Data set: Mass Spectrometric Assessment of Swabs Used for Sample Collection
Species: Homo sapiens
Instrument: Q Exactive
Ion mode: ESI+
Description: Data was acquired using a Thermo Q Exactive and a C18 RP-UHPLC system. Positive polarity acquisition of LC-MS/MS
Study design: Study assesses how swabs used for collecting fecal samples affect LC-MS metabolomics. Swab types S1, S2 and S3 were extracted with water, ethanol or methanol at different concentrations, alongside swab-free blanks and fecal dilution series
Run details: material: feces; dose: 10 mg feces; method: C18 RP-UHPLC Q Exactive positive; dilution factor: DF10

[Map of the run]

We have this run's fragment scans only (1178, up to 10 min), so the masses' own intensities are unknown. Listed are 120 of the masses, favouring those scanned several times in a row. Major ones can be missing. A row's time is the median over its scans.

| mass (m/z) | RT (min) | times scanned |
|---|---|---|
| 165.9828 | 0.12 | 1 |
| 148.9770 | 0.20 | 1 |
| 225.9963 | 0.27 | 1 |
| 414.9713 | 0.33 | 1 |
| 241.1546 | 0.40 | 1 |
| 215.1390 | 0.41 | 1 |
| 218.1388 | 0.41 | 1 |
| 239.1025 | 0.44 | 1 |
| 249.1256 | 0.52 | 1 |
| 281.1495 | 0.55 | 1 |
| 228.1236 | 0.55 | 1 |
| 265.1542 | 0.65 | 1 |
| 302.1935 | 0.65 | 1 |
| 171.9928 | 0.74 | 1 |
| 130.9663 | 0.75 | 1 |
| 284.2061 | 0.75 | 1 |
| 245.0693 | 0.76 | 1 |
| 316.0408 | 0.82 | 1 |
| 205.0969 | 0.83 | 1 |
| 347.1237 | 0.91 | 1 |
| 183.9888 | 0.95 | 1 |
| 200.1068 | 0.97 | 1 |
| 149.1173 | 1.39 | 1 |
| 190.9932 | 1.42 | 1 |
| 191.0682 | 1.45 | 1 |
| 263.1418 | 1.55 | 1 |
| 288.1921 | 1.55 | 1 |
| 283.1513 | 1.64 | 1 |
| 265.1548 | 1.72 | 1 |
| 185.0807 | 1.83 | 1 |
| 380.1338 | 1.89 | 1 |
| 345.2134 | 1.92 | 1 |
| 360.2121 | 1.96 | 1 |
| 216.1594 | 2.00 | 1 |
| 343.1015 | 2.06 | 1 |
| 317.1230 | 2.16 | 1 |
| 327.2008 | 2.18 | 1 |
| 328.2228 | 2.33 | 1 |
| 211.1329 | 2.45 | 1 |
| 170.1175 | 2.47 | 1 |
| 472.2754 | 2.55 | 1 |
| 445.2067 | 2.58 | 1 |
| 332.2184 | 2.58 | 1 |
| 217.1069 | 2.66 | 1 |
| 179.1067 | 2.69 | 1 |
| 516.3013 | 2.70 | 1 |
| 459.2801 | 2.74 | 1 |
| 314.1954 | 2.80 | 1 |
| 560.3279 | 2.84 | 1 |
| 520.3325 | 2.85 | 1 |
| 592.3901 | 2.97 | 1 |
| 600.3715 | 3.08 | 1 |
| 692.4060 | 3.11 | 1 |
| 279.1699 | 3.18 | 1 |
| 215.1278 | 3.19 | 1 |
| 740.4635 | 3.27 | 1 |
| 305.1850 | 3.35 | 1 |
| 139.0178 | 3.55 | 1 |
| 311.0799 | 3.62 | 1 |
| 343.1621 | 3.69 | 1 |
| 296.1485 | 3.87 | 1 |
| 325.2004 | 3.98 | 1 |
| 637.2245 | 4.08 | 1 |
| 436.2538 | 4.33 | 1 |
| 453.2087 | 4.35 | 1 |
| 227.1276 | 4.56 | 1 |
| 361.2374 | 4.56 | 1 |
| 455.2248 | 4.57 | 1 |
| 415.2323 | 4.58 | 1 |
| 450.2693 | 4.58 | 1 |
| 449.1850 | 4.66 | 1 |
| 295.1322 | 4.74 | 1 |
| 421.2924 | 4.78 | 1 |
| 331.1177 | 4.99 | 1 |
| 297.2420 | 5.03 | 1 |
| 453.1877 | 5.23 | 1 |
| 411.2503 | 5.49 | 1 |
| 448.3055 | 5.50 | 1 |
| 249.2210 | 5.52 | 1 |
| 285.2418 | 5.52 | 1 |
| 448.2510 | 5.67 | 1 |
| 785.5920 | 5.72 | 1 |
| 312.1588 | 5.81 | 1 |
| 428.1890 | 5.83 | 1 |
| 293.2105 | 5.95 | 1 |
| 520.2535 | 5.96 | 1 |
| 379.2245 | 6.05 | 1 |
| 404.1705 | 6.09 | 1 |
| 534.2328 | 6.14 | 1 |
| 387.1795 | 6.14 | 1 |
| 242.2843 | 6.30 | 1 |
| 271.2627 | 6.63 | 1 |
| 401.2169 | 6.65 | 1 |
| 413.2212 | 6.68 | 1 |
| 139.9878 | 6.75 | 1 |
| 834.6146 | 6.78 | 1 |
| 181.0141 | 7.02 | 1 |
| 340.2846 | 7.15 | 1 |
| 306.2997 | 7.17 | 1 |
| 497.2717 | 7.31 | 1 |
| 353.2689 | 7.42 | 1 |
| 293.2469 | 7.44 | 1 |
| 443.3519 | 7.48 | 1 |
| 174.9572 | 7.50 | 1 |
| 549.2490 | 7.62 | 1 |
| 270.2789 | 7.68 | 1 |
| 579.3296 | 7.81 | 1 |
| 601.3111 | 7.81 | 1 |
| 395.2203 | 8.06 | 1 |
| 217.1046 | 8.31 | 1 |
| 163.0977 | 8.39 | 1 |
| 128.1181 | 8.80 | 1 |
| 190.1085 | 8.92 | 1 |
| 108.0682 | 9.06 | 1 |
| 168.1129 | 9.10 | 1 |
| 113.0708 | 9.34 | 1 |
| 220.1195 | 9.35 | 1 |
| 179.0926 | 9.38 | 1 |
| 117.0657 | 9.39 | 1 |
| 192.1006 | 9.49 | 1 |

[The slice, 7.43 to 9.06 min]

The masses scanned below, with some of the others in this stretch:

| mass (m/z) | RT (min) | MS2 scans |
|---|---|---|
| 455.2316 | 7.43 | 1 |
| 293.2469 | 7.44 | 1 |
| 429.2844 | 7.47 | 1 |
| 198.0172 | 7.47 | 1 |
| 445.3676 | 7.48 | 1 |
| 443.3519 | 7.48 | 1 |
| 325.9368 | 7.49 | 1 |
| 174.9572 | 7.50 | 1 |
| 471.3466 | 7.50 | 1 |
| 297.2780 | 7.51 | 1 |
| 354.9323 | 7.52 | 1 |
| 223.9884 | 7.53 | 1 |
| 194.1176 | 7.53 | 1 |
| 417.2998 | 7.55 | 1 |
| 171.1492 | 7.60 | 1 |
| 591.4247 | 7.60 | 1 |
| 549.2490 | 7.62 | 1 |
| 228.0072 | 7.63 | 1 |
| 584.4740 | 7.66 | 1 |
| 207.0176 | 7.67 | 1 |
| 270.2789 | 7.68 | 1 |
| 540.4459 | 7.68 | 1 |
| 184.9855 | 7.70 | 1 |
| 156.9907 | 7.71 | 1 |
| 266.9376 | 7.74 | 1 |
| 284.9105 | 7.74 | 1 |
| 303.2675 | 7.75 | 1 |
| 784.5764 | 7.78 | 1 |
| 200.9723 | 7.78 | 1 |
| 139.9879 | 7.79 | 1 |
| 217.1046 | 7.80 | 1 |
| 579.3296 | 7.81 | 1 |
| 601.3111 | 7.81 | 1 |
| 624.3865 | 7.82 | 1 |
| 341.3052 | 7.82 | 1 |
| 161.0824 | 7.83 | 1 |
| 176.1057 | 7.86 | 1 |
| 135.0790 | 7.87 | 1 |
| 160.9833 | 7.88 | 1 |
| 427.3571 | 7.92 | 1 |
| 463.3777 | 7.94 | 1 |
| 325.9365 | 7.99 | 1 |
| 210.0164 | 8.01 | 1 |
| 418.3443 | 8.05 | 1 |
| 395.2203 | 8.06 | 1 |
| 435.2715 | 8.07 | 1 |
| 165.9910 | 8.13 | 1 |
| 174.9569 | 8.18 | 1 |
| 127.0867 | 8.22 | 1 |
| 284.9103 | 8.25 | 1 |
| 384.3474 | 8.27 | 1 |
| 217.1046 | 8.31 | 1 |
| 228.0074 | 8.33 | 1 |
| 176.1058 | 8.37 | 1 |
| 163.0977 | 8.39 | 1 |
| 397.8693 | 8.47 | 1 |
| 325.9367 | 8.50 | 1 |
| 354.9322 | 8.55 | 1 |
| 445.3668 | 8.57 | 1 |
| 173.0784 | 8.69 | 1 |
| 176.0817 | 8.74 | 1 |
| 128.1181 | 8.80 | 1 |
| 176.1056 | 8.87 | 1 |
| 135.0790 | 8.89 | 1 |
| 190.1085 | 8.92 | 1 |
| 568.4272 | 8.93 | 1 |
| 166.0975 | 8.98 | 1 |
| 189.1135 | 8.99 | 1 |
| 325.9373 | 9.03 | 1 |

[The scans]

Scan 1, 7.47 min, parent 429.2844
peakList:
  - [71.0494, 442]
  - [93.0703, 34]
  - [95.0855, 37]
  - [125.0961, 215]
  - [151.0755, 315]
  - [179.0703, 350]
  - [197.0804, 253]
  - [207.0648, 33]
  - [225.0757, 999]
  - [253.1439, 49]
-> Likely formula C23H40O7 ([M+H]+, ion C23H41O7+).
Annotated peaks:
  71.0494 = C4H7O+
  125.0961 = C8H13O+
  151.0755 = C9H11O2+
  179.0703 = C10H11O3+
  197.0804 = C10H13O4+
  225.0757 = C11H13O5+
  253.1439 = C14H21O4+

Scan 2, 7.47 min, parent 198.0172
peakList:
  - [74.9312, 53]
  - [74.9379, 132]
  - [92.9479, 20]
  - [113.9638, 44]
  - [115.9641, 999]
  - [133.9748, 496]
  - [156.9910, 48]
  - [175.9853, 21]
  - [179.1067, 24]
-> Likely inorganic or metal-containing ion.

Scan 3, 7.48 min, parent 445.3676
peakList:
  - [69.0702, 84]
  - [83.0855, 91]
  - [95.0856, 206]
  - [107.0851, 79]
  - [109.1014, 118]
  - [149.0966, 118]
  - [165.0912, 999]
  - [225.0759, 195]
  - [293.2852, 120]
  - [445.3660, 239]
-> Likely formula C29H48O3 ([M+H]+, ion C29H49O3+). Class: Prenol lipids.
Chance of each structure for C29H48O3 [M+H]+:
  Cc1c(C)c2c(c(C)c1O)CC(=O)C(C)(CCCC(C)CCCC(C)CCCC(C)C)O2 0.06
  Cc1c(C)c2c(c(C)c1O)CCC(C)(CCCC(C)CCCC(C)CCCC(C)C=O)O2 (in silico) 0.03
  Cc1c(C)c2c(c(C)c1O)CCC(C)(C(=O)CCC(C)CCCC(C)CCCC(C)C)O2 (in silico) 0.03
  not listed 0.88
Annotated peaks:
  69.0702 = C5H9+
  83.0855 = C6H11+
  95.0856 = C7H11+
  107.0851 = C8H11+
  109.1014 = C8H13+
  149.0966 = C10H13O+
  165.0912 = C10H13O2+
  293.2852 = C20H37O+
  445.3660 = C29H49O3+ precursor

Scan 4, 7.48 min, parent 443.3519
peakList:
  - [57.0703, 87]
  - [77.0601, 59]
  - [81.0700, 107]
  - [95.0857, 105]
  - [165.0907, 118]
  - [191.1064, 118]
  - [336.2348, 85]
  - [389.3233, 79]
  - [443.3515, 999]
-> Ion formula probably C29H47O3+.
Chance of each structure for C29H46O3 [M+H]+:
  CCC(CCC(C)C1CCC2C3C(=O)C=C4CC(O)CCC4(C)C3C(=O)CC12C)C(C)C (in silico) 0.09
  7-Oxocholesteryl acetate, CC(=O)OC1CCC2(C)C(=CC(=O)C3C2CCC2(C)C(C(C)CCCC(C)C)CCC32)C1 0.08
  CC(C)CCCC(C)C1CCC2C3C(=O)C=C4CC(CC(=O)O)CCC4(C)C3CCC12C 0.05
  not listed 0.78
Annotated peaks:
  57.0703 = C4H9+
  77.0601 = C3H9O2+
  81.0700 = C6H9+
  95.0857 = C7H11+
  165.0907 = C10H13O2+
  191.1064 = C12H15O2+
  443.3515 = C29H47O3+ precursor

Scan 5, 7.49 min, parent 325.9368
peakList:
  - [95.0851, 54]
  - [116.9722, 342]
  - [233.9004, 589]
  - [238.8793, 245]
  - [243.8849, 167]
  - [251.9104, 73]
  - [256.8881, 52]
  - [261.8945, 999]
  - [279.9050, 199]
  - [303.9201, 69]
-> Likely inorganic or metal-containing ion.

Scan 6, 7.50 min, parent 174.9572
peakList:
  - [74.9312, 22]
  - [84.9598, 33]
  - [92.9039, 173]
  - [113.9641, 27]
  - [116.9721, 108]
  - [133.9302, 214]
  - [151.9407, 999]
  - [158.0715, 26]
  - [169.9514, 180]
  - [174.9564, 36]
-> Likely inorganic or metal-containing ion.

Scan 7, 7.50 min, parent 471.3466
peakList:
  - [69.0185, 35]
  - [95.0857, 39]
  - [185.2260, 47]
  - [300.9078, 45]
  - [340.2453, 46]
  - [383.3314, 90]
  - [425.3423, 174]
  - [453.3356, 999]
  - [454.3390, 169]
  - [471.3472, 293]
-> Composition C30H47O4+; not identified further.
Annotated peaks:
  185.2260 = C13H29+
  383.3314 = C27H43O+ (C3H4O3 lost)
  425.3423 = C29H45O2+ (CH2O2 lost)
  453.3356 = C30H45O3+ (H2O lost)
  471.3472 = C30H47O4+ precursor

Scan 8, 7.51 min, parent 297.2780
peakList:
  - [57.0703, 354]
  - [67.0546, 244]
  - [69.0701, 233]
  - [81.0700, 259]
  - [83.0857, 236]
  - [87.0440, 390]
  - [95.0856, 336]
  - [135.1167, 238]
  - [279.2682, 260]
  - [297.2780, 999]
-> Composition C19H37O2+; not identified further.
Annotated peaks:
  57.0703 = C4H9+
  67.0546 = C5H7+
  69.0701 = C5H9+
  81.0700 = C6H9+
  83.0857 = C6H11+
  87.0440 = C4H7O2+
  95.0856 = C7H11+
  135.1167 = C10H15+
  279.2682 = C19H35O+ (H2O lost)
  297.2780 = C19H37O2+ precursor

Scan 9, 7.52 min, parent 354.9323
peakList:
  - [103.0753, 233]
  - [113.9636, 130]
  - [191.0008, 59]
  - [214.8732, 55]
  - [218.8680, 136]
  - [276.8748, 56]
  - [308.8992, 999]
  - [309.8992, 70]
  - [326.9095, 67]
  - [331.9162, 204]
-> Likely inorganic or metal-containing ion.

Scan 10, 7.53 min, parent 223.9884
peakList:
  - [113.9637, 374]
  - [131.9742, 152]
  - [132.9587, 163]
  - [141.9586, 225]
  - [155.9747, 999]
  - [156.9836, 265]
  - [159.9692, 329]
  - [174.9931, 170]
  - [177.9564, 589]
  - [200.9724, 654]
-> Likely inorganic or metal-containing ion.

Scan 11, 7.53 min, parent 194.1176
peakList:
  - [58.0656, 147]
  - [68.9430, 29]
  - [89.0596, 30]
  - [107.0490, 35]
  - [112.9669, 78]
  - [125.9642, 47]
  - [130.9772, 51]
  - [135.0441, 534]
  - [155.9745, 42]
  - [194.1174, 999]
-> Likely formula C11H15NO2 ([M+H]+, ion C11H16NO2+). This scan alone may not settle the call.
Annotated peaks:
  58.0656 = C3H8N+
  107.0490 = C7H7O+ (C4H9NO lost)
  135.0441 = C8H7O2+ (C3H9N lost)
  194.1174 = C11H16NO2+ precursor

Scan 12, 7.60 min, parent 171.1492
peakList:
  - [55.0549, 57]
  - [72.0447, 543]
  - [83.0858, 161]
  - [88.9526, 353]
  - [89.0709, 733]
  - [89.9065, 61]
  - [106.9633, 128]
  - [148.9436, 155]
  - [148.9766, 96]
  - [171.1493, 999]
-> Tentatively 3-Cyclohexyl-1,1-dimethylurea, CN(C)C(=O)NC1CCCCC1 (C9H18N2O, [M+H]+).
Chance of each structure for C9H18N2O [M+H]+:
  3-Cyclohexyl-1,1-dimethylurea, CN(C)C(=O)NC1CCCCC1 0.54
  not listed 0.46
Annotated peaks:
  55.0549 = C4H7+
  72.0447 = C3H6NO+ (C6H13N lost)
  83.0858 = C6H11+ (C3H8N2O lost)
  89.0709 = C3H9N2O+ (C6H10 lost)
  171.1493 = C9H19N2O+ precursor

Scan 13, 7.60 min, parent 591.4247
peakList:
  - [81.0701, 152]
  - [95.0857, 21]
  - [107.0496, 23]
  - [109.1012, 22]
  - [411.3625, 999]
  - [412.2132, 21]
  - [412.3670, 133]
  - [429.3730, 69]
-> [M+H]+ of C35H58O7; a weak lead is CCC(CCC(C)C1CCC2C3C(=O)C=C4CC(OC5OC(CO)C(O)C(O)C5O)CCC4(C)C3CCC12C)C(C)C or something close to it. Class: Steroids and steroid derivatives.
Annotated peaks:
  81.0701 = C6H9+
  411.3625 = C29H47O+
  429.3730 = C29H49O2+

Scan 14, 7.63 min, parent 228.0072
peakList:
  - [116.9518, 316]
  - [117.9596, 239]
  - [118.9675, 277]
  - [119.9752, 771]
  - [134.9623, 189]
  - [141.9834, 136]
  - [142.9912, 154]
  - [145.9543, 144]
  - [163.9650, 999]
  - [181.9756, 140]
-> Likely inorganic or metal-containing ion.

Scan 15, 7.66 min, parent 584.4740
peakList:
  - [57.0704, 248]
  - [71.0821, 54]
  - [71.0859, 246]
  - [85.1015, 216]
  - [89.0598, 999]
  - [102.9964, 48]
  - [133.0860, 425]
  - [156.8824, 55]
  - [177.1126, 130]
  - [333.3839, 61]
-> [M+NH4]+ of C30H62O9; a weak lead is CCCCCCCCCCCCCCOCCOCCOCCOCCOCCOCCOCCOCCO or something close to it. Class: Organooxygen compounds.
Annotated peaks:
  57.0704 = C4H9+
  71.0859 = C5H11+
  85.1015 = C6H13+
  89.0598 = C4H9O2+
  133.0860 = C6H13O3+
  177.1126 = C8H17O4+

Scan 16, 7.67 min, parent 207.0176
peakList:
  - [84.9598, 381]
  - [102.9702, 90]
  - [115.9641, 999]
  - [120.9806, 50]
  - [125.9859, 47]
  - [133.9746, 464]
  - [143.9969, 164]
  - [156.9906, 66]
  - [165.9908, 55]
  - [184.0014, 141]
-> Likely inorganic or metal-containing ion. This scan alone may not settle the call.

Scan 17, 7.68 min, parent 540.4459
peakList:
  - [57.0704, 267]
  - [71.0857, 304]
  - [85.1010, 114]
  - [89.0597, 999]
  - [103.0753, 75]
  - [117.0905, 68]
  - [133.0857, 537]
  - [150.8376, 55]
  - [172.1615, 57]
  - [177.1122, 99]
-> [M+NH4]+ of C28H58O8; a weak lead is CCCCCCCCCCCCCCOCCOCCOCCOCCOCCOCCOCCO or something close to it. Class: Organooxygen compounds.
Annotated peaks:
  57.0704 = C4H9+
  71.0857 = C5H11+
  85.1010 = C6H13+
  103.0753 = C5H11O2+
  117.0905 = C6H13O2+

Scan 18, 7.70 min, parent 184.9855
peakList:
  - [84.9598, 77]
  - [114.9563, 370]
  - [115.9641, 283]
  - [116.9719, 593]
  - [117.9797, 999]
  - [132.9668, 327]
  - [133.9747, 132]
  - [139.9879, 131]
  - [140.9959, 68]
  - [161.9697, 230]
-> Likely inorganic or metal-containing ion.

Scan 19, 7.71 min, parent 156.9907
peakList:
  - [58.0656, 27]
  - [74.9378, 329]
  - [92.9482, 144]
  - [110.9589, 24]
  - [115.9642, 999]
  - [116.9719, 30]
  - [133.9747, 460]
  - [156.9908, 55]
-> Likely inorganic or metal-containing ion.

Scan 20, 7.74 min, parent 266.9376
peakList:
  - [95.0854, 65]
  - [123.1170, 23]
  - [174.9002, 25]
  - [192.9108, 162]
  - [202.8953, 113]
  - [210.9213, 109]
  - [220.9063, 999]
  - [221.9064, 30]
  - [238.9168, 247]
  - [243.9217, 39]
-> Likely inorganic or metal-containing ion.

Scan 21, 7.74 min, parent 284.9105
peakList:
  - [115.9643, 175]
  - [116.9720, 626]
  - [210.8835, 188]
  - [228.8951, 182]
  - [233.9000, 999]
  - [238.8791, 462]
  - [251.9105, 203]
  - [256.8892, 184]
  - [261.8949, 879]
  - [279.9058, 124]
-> Likely inorganic or metal-containing ion.

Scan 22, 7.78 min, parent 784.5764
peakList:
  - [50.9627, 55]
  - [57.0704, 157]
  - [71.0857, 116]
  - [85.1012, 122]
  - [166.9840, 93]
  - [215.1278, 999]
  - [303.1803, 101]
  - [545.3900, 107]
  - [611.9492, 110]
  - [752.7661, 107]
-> Low-mass fragments fit 85.1012 C6H13+, 71.0857 C5H11+, 57.0704 C4H9+.

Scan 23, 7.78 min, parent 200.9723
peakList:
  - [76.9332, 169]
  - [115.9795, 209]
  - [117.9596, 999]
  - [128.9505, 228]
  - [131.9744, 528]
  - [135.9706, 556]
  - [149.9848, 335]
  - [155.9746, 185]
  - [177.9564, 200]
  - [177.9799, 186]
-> Likely inorganic or metal-containing ion.

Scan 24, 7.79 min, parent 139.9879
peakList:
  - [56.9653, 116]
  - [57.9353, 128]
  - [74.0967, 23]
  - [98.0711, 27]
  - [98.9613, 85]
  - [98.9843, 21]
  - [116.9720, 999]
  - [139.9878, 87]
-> Likely inorganic or metal-containing ion. This scan alone may not settle the call.

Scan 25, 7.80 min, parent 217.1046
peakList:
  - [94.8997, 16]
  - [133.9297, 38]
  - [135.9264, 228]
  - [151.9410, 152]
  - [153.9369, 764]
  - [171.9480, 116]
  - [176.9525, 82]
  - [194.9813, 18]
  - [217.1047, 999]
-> Likely inorganic or metal-containing ion.

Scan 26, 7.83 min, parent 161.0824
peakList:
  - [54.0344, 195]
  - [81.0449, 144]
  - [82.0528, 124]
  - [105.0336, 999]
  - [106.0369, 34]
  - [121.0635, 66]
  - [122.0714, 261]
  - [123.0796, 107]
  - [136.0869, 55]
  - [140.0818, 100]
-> Composition C8H9N4+; not identified further.

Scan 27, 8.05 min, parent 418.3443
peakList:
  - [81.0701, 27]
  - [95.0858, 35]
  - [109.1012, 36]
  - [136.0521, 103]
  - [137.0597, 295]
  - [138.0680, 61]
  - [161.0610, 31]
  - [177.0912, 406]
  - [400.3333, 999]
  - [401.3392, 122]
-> Neutral losses: H2O to 400.3333. Ranked ion formulas (unconfirmed): C25H44N3O2+ 0.51. If right, neutral C25H43N3O2, [M+H]+. Under C25H44N3O2+: fragment formulas: 400.3333 C25H42N3O+, 177.0912 C11H13O2+, 137.0597 C8H9O2+.

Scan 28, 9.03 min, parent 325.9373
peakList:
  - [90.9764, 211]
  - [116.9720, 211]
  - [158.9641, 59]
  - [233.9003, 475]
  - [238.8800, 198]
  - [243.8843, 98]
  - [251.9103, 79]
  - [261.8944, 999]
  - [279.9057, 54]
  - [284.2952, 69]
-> Likely inorganic or metal-containing ion.

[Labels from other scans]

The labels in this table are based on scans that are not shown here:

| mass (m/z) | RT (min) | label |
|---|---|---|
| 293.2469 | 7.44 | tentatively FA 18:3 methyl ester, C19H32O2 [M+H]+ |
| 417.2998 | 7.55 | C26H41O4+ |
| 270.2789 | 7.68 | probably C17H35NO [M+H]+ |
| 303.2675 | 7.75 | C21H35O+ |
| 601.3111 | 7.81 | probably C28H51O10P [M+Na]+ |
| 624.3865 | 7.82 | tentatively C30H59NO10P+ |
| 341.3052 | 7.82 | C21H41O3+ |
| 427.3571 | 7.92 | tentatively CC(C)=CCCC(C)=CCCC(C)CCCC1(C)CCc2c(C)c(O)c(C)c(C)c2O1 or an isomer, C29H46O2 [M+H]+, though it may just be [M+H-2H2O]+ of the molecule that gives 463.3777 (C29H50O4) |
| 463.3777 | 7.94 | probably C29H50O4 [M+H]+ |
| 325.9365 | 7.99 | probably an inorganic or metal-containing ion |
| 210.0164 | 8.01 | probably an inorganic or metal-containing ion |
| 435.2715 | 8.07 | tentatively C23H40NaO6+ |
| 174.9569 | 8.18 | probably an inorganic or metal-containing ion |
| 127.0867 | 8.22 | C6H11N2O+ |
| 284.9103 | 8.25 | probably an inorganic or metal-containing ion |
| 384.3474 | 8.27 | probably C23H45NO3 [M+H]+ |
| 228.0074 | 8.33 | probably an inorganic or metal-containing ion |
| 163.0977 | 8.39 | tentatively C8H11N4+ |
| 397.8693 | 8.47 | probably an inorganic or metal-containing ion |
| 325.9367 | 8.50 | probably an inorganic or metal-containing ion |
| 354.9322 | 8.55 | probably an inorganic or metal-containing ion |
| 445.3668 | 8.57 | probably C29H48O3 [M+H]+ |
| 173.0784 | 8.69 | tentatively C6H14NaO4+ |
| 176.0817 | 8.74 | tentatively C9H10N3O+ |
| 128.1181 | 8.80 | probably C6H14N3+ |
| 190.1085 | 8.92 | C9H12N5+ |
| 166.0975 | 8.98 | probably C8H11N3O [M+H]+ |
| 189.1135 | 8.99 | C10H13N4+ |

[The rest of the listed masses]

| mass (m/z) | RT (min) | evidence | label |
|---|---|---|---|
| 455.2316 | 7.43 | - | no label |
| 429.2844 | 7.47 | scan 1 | probably C23H40O7 [M+H]+ |
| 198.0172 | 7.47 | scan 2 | probably an inorganic or metal-containing ion |
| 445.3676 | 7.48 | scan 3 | probably C29H48O3 [M+H]+ |
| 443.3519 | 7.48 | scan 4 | tentatively C29H47O3+ |
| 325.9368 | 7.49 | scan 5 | probably an inorganic or metal-containing ion |
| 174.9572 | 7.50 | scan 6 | probably an inorganic or metal-containing ion |
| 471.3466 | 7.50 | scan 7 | C30H47O4+ |
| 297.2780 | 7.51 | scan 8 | C19H37O2+ |
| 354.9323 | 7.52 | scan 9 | probably an inorganic or metal-containing ion |
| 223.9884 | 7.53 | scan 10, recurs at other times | probably an inorganic or metal-containing ion (perhaps background, or a peak's tail) |
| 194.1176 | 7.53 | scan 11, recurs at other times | probably C11H15NO2 [M+H]+ (perhaps background, or a peak's tail) |
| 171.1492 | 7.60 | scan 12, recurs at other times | tentatively 3-Cyclohexyl-1,1-dimethylurea, C9H18N2O [M+H]+ (perhaps background, or a peak's tail) |
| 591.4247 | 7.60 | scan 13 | tentatively CCC(CCC(C)C1CCC2C3C(=O)C=C4CC(OC5OC(CO)C(O)C(O)C5O)CCC4(C)C3CCC12C)C(C)C or an isomer, C35H58O7 [M+H]+ |
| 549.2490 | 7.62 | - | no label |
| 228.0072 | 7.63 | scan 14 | probably an inorganic or metal-containing ion |
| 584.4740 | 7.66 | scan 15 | tentatively CCCCCCCCCCCCCCOCCOCCOCCOCCOCCOCCOCCOCCO or an isomer, C30H62O9 [M+NH4]+, usually a lab contaminant |
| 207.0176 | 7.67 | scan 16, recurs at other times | probably an inorganic or metal-containing ion (perhaps background, or a peak's tail) |
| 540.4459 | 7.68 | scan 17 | tentatively CCCCCCCCCCCCCCOCCOCCOCCOCCOCCOCCOCCO or an isomer, C28H58O8 [M+NH4]+, usually a lab contaminant |
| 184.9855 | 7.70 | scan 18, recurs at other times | probably an inorganic or metal-containing ion (perhaps background, or a peak's tail) |
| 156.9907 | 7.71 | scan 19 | probably an inorganic or metal-containing ion |
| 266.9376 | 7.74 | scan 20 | probably an inorganic or metal-containing ion |
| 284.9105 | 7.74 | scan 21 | probably an inorganic or metal-containing ion |
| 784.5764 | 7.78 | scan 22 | no label |
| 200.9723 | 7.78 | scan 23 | probably an inorganic or metal-containing ion |
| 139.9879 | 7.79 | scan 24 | probably an inorganic or metal-containing ion |
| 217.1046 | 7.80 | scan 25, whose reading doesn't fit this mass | no label |
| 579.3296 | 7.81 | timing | probably [M+H]+ of the molecule that gives 601.3111 (C28H51O10P) |
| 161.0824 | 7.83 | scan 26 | probably C8H9N4+ |
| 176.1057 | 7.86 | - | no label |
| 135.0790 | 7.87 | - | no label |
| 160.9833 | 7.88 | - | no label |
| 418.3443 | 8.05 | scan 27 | no label |
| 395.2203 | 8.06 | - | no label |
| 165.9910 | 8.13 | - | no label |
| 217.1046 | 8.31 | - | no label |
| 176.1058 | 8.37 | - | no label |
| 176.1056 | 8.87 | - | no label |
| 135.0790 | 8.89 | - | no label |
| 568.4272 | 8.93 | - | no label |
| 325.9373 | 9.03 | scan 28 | probably an inorganic or metal-containing ion |

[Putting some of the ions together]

- At 7.81 min, 2 masses probably come from one molecule, C28H51O10P: 601.3111 [M+Na]+ and 579.3296 [M+H]+.